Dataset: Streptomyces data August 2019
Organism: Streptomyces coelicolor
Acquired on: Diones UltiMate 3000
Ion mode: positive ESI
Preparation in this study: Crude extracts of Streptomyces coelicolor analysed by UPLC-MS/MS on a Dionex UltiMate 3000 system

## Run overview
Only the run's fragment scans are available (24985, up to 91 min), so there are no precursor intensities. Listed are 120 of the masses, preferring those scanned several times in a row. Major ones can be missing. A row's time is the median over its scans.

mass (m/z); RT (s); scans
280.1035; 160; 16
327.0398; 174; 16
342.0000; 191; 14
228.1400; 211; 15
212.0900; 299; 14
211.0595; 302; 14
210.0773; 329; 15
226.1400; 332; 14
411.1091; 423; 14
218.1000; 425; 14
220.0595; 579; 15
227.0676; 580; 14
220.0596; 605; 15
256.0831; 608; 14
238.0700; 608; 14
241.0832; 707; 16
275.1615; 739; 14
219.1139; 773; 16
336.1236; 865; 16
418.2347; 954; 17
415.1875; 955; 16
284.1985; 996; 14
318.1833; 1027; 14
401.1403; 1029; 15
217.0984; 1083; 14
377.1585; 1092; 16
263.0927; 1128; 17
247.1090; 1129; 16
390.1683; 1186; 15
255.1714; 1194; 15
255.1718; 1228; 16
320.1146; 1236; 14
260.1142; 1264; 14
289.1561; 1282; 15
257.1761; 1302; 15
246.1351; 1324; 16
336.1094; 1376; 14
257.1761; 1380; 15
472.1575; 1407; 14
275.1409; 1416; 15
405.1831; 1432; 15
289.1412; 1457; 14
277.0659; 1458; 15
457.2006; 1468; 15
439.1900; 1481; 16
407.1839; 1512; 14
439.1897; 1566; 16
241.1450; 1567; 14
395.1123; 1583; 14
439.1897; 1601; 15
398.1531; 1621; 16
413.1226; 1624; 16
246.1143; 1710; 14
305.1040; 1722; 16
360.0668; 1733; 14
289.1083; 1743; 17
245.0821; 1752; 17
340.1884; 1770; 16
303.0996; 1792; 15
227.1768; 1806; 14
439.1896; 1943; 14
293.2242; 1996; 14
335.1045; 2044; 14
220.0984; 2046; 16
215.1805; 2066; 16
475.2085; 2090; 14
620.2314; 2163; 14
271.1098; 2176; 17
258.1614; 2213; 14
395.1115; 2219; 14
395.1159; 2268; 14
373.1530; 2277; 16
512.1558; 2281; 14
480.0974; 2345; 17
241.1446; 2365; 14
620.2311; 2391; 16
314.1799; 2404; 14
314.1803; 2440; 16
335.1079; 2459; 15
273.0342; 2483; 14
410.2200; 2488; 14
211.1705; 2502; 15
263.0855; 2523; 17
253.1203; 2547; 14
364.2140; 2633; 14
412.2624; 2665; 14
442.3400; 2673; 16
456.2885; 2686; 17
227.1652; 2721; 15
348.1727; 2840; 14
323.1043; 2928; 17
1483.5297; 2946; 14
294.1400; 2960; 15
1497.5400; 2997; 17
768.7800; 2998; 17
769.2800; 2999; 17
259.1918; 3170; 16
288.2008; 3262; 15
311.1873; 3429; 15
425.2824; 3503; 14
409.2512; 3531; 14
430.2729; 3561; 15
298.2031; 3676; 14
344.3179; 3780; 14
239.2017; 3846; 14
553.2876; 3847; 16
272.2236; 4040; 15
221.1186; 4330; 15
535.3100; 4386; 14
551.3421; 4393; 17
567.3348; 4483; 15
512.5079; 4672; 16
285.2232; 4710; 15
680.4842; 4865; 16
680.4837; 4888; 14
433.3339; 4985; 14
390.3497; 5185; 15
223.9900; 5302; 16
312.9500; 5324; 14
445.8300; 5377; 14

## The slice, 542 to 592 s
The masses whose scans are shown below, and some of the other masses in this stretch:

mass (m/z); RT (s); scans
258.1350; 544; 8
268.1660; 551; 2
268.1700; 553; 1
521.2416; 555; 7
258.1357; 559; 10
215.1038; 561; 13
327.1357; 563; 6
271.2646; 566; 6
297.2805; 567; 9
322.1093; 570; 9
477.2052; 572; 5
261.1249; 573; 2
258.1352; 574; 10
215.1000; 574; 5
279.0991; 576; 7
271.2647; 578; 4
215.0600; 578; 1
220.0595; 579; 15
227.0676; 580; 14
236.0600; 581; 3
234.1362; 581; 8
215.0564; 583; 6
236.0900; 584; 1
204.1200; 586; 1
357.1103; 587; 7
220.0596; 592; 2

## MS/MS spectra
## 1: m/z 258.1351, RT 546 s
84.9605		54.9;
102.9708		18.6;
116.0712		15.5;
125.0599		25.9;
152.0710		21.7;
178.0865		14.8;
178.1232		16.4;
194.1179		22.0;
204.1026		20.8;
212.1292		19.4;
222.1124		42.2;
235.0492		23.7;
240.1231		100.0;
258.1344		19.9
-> Ion C12H20NO5+, likely [M+H]+ of C12H19NO5; structure open.
Peak formulas, by exact mass: 258.1344: C12H20NO5+ (precursor) | 240.1231: C12H18NO4+ | 222.1124: C12H16NO3+ | 212.1292: C11H18NO3+ | 204.1026: C12H14NO2+ | 194.1179: C11H16NO2+ | 178.1232: C11H16NO+ | 178.0865: C10H12NO2+ | 152.0710: C8H10NO2+ | 125.0599: C7H9O2+ | 116.0712: C5H10NO2+

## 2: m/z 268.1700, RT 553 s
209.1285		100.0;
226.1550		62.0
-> Best ion formula, uncertain: C13H22N3O3+.
Peak formulas, by exact mass: 226.1550: C11H20N3O2+ | 209.1285: C11H17N2O2+

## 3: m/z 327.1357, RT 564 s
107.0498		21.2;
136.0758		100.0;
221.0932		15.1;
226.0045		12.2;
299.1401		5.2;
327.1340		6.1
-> [M+H]+ of C18H18N2O4; a weak lead is O=C1NC(Cc2ccc(O)cc2)C(=O)NC1Cc1ccc(O)cc1 or something close to it.
Peak formulas, by exact mass: 327.1340: C18H19N2O4+ (precursor) | 299.1401: C17H19N2O3+ | 221.0932: C11H13N2O3+ | 136.0758: C8H10NO+ | 107.0498: C7H7O+
Chance of each structure for C18H18N2O4 [M+H]+: 45% O=C1NC(Cc2ccc(O)cc2)C(=O)NC1Cc1ccc(O)cc1 | 55% not listed

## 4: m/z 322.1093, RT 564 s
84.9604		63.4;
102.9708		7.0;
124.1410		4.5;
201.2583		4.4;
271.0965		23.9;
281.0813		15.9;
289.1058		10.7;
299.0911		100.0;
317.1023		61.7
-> Likely calcium adduct ion: CaC13H20N3O4+.

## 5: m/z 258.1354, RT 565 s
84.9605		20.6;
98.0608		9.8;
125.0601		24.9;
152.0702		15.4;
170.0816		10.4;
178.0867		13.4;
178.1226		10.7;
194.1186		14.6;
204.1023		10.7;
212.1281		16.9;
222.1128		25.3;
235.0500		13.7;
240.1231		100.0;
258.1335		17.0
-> Ion C12H20NO5+, likely [M+H]+ of C12H19NO5; structure open.
Peak formulas, by exact mass: 258.1335: C12H20NO5+ (precursor) | 240.1231: C12H18NO4+ | 222.1128: C12H16NO3+ | 212.1281: C11H18NO3+ | 204.1023: C12H14NO2+ | 194.1186: C11H16NO2+ | 178.1226: C11H16NO+ | 178.0867: C10H12NO2+ | 170.0816: C8H12NO3+ | 152.0702: C8H10NO2+ | 125.0601: C7H9O2+ | 98.0608: C5H8NO+

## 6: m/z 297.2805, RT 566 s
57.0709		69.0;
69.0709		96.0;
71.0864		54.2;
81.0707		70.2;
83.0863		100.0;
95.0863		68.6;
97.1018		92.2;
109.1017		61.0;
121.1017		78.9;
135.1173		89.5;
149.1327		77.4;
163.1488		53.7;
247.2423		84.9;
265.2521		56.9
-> Ion formula C19H37O2+; adduct and structure open. Class: Fatty Acyls.
Peak formulas, by exact mass: 265.2521: C18H33O+ | 247.2423: C18H31+ | 163.1488: C12H19+ | 149.1327: C11H17+ | 135.1173: C10H15+ | 121.1017: C9H13+ | 109.1017: C8H13+ | 97.1018: C7H13+ | 95.0863: C7H11+ | 83.0863: C6H11+ | 81.0707: C6H9+ | 71.0864: C5H11+ | 69.0709: C5H9+ | 57.0709: C4H9+

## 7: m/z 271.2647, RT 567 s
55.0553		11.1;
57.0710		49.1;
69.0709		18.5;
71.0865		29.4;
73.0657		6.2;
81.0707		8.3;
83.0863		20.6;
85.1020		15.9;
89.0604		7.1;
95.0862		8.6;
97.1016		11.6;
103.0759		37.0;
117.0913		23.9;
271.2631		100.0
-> Ion C17H35O2+, likely [M+H]+ of C17H34O2; structure open.
Peak formulas, by exact mass: 271.2631: C17H35O2+ (precursor) | 117.0913: C6H13O2+ | 103.0759: C5H11O2+ | 97.1016: C7H13+ | 95.0862: C7H11+ | 85.1020: C6H13+ | 83.0863: C6H11+ | 81.0707: C6H9+ | 73.0657: C4H9O+ | 71.0865: C5H11+ | 69.0709: C5H9+ | 57.0710: C4H9+ | 55.0553: C4H7+
Chance of each structure for C17H34O2 [M+H]+: 38% Methyl hexadecanoate, CCCCCCCCCCCCCCCC(=O)OC | 62% not listed

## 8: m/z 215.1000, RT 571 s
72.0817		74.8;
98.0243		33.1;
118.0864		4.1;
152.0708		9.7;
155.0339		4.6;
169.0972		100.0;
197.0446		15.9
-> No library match. No formula scored well. Low-mass fragments fit 72.0817 C4H10N+.

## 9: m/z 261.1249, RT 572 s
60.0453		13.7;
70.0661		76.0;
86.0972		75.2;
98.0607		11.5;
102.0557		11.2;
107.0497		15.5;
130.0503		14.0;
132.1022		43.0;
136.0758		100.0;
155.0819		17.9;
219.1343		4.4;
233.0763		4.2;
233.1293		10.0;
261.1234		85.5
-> [M+H]+ of C14H16N2O3; a weak lead is cyclo(tyrosyl-prolyl), O=C1NC(Cc2ccc(O)cc2)C(=O)N2CCCC12 or something close to it.
Peak formulas, by exact mass: 261.1234: C14H17N2O3+ (precursor) | 233.1293: C13H17N2O2+ | 155.0819: C7H11N2O2+ | 136.0758: C8H10NO+ | 130.0503: C5H8NO3+ | 107.0497: C7H7O+ | 102.0557: C4H8NO2+ | 98.0607: C5H8NO+ | 86.0972: C5H12N+ | 70.0661: C4H8N+ | 60.0453: C2H6NO+

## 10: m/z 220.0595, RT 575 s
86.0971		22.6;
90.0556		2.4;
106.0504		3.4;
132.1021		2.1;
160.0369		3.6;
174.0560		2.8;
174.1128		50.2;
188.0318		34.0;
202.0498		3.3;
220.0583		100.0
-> Best ion formula, uncertain: C9H11NNaO4+.

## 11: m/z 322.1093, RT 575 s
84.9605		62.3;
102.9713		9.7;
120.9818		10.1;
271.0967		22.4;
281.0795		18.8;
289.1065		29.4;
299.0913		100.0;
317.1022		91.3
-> Likely calcium adduct ion: CaC13H20N3O4+.

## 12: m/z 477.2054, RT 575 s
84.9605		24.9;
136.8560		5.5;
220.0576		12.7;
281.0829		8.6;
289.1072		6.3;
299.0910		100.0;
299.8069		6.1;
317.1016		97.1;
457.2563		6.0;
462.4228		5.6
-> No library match. Formula candidates: C25H34O7P+, score 0.23.

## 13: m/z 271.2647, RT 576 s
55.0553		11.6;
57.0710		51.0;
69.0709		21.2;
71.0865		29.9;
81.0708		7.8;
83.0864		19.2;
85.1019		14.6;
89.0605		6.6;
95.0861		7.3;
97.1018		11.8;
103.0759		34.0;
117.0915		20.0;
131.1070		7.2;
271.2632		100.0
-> Ion C17H35O2+, likely [M+H]+ of C17H34O2; structure open. Class: Fatty Acyls.
Peak formulas, by exact mass: 271.2632: C17H35O2+ (precursor) | 131.1070: C7H15O2+ | 117.0915: C6H13O2+ | 103.0759: C5H11O2+ | 97.1018: C7H13+ | 95.0861: C7H11+ | 85.1019: C6H13+ | 83.0864: C6H11+ | 81.0708: C6H9+ | 71.0865: C5H11+ | 69.0709: C5H9+ | 57.0710: C4H9+ | 55.0553: C4H7+
Chance of each structure for C17H34O2 [M+H]+: 38% Methyl hexadecanoate, CCCCCCCCCCCCCCCC(=O)OC | 62% not listed

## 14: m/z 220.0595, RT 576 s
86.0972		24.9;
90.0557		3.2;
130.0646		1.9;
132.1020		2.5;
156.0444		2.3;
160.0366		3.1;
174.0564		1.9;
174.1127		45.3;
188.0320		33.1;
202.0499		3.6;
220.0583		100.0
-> Best ion formula, uncertain: C9H11NNaO4+.

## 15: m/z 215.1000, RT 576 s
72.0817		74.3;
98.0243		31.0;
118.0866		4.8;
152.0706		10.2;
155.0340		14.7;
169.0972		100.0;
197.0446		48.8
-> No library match. No formula scored well. Low-mass fragments fit 72.0817 C4H10N+.

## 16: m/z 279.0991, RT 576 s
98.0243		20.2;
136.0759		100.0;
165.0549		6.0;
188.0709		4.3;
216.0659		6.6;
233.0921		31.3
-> Ion C13H15N2O5+, likely [M+H]+ of C13H14N2O5; structure open.
Peak formulas, by exact mass: 233.0921: C12H13N2O3+ | 216.0659: C12H10NO3+ | 188.0709: C11H10NO2+ | 165.0549: C9H9O3+ | 136.0759: C8H10NO+ | 98.0243: C4H4NO2+
Chance of each structure for C13H14N2O5 [M+H]+: 10% NC(=O)C=CC(=O)NC(Cc1ccc(O)cc1)C(=O)O (in silico) | 90% not listed

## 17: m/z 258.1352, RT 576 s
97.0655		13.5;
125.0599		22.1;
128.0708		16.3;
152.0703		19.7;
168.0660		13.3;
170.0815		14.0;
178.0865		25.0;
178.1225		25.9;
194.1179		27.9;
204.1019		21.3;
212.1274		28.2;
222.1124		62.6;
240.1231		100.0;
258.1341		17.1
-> Ion C12H20NO5+, likely [M+H]+ of C12H19NO5; structure open.
Peak formulas, by exact mass: 258.1341: C12H20NO5+ (precursor) | 240.1231: C12H18NO4+ | 222.1124: C12H16NO3+ | 204.1019: C12H14NO2+ | 194.1179: C11H16NO2+ | 178.1225: C11H16NO+ | 178.0865: C10H12NO2+ | 170.0815: C8H12NO3+ | 168.0660: C8H10NO3+ | 152.0703: C8H10NO2+ | 128.0708: C6H10NO2+ | 125.0599: C7H9O2+ | 97.0655: C6H9O+

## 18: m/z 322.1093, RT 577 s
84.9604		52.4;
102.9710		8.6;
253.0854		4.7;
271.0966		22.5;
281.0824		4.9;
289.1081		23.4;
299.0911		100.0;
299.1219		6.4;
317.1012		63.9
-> Likely calcium adduct ion: CaC13H20N3O4+.

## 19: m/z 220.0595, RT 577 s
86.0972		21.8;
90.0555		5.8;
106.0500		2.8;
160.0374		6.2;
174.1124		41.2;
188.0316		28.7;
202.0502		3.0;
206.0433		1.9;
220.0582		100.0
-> Best ion formula, uncertain: C9H11NNaO4+.

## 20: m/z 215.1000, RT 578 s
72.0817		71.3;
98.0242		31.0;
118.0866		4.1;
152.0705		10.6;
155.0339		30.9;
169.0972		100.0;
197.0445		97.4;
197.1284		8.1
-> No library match. No formula scored well. Low-mass fragments fit 72.0817 C4H10N+.

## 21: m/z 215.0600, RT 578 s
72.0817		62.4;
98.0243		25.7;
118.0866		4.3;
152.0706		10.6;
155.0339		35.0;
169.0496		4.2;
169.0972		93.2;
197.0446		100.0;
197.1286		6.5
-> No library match. No formula scored well. Low-mass fragments fit 98.0243 C4H4NO2+, 72.0817 C4H10N+.

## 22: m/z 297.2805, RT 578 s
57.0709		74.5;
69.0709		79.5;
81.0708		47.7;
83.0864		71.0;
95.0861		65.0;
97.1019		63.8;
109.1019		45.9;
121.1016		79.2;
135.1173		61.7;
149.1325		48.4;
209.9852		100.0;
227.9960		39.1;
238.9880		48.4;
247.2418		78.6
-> Ion formula C19H37O2+; adduct and structure open.
Peak formulas, by exact mass: 247.2418: C18H31+ | 149.1325: C11H17+ | 135.1173: C10H15+ | 121.1016: C9H13+ | 109.1019: C8H13+ | 97.1019: C7H13+ | 95.0861: C7H11+ | 83.0864: C6H11+ | 81.0708: C6H9+ | 69.0709: C5H9+ | 57.0709: C4H9+

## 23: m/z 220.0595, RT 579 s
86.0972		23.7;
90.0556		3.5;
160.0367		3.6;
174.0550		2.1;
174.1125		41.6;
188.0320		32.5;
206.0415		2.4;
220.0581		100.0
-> Best ion formula, uncertain: C9H11NNaO4+.

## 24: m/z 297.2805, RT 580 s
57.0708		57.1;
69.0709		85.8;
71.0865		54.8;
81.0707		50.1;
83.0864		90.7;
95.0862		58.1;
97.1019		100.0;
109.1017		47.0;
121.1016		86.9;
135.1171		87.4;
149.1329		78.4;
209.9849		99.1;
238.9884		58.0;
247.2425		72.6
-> Tentatively the lipid FA 18:1 methyl ester (C19H36O2, [M+H]+).
Peak formulas, by exact mass: 247.2425: C18H31+ | 149.1329: C11H17+ | 135.1171: C10H15+ | 121.1016: C9H13+ | 109.1017: C8H13+ | 97.1019: C7H13+ | 95.0862: C7H11+ | 83.0864: C6H11+ | 81.0707: C6H9+ | 71.0865: C5H11+ | 69.0709: C5H9+ | 57.0708: C4H9+

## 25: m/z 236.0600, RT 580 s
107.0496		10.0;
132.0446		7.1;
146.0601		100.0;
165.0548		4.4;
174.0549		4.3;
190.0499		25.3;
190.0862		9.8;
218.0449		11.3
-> Likely calcium adduct ion: CaC10H14NO3+.

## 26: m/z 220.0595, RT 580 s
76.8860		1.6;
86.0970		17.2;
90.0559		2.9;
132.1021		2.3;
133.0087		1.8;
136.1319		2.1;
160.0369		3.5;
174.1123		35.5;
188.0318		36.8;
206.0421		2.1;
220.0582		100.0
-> Best ion formula, uncertain: C9H11NNaO4+.

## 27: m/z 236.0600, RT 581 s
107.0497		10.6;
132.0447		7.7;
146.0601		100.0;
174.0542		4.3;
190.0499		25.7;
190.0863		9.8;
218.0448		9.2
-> Likely calcium adduct ion: CaC10H14NO3+.

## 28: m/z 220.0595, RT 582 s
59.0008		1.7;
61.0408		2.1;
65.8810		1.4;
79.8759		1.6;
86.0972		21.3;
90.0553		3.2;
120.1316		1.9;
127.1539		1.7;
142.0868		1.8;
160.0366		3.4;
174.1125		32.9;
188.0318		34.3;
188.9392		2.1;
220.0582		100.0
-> Best ion formula, uncertain: C9H11NNaO4+.

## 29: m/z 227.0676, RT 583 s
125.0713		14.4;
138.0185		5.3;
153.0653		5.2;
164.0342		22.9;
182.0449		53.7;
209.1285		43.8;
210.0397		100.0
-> Ion C9H11N2O5+, likely [M+H]+ of C9H10N2O5; structure open.
Peak formulas, by exact mass: 210.0397: C9H8NO5+ | 182.0449: C8H8NO4+ | 164.0342: C8H6NO3+ | 153.0653: C7H9N2O2+ | 138.0185: C6H4NO3+ | 125.0713: C6H9N2O+

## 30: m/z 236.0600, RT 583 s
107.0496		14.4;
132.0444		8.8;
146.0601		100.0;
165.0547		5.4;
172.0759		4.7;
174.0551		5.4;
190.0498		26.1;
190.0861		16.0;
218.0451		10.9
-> Likely calcium adduct ion: CaC10H14NO3+.

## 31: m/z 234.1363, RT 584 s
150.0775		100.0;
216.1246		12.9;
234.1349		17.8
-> Ion C11H16N5O+, likely [M+H]+ of C11H15N5O; structure open.
Peak formulas, by exact mass: 234.1349: C11H16N5O+ (precursor) | 216.1246: C11H14N5+ | 150.0775: C6H8N5+

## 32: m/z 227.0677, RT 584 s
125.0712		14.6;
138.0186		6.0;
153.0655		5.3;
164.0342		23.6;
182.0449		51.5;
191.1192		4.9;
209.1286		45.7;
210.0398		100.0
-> Ion C9H11N2O5+, likely [M+H]+ of C9H10N2O5; structure open.
Peak formulas, by exact mass: 210.0398: C9H8NO5+ | 182.0449: C8H8NO4+ | 164.0342: C8H6NO3+ | 153.0655: C7H9N2O2+ | 138.0186: C6H4NO3+ | 125.0712: C6H9N2O+

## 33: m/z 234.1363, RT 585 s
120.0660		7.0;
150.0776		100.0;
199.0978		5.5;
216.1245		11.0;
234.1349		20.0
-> Ion C11H16N5O+, likely [M+H]+ of C11H15N5O; structure open.
Peak formulas, by exact mass: 234.1349: C11H16N5O+ (precursor) | 216.1245: C11H14N5+ | 199.0978: C11H11N4+ | 150.0776: C6H8N5+

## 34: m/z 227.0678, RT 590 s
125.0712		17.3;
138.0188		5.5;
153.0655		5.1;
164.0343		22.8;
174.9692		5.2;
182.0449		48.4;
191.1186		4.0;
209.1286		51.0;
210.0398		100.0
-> Ion C9H11N2O5+, likely [M+H]+ of C9H10N2O5; structure open.
Peak formulas, by exact mass: 210.0398: C9H8NO5+ | 182.0449: C8H8NO4+ | 164.0343: C8H6NO3+ | 153.0655: C7H9N2O2+ | 138.0188: C6H4NO3+ | 125.0712: C6H9N2O+

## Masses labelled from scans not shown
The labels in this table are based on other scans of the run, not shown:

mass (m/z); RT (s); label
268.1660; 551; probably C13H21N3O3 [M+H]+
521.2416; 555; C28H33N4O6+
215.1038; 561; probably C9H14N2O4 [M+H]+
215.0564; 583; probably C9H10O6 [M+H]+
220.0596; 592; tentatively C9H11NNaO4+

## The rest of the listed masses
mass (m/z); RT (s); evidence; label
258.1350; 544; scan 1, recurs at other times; probably C12H19NO5 [M+H]+ (perhaps background, or a peak's tail)
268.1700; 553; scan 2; tentatively C13H22N3O3+
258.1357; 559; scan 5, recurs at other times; probably C12H19NO5 [M+H]+ (perhaps background, or a peak's tail)
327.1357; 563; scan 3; tentatively O=C1NC(Cc2ccc(O)cc2)C(=O)NC1Cc1ccc(O)cc1 or an isomer, C18H18N2O4 [M+H]+
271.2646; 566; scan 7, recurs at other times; probably C17H34O2 [M+H]+ (perhaps background, or a peak's tail)
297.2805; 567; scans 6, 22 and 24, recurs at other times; tentatively FA 18:1 methyl ester, C19H36O2 [M+H]+ (perhaps background, or a peak's tail)
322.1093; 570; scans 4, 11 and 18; probably a calcium adduct ion
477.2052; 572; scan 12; unknown
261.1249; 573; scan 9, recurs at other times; tentatively cyclo(tyrosyl-prolyl) or an isomer, C14H16N2O3 [M+H]+ (perhaps background, or a peak's tail)
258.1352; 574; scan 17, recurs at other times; probably C12H19NO5 [M+H]+ (perhaps background, or a peak's tail)
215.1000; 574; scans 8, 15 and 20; unknown
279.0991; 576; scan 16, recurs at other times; probably C13H14N2O5 [M+H]+ (perhaps background, or a peak's tail)
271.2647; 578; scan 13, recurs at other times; probably C17H34O2 [M+H]+ (perhaps background, or a peak's tail)
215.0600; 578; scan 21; unknown
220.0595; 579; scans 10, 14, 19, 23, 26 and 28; tentatively C9H11NNaO4+
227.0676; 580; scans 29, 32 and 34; probably C9H10N2O5 [M+H]+
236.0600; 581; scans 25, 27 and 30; probably a calcium adduct ion
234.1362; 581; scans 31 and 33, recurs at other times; probably C11H15N5O [M+H]+ (perhaps background, or a peak's tail)
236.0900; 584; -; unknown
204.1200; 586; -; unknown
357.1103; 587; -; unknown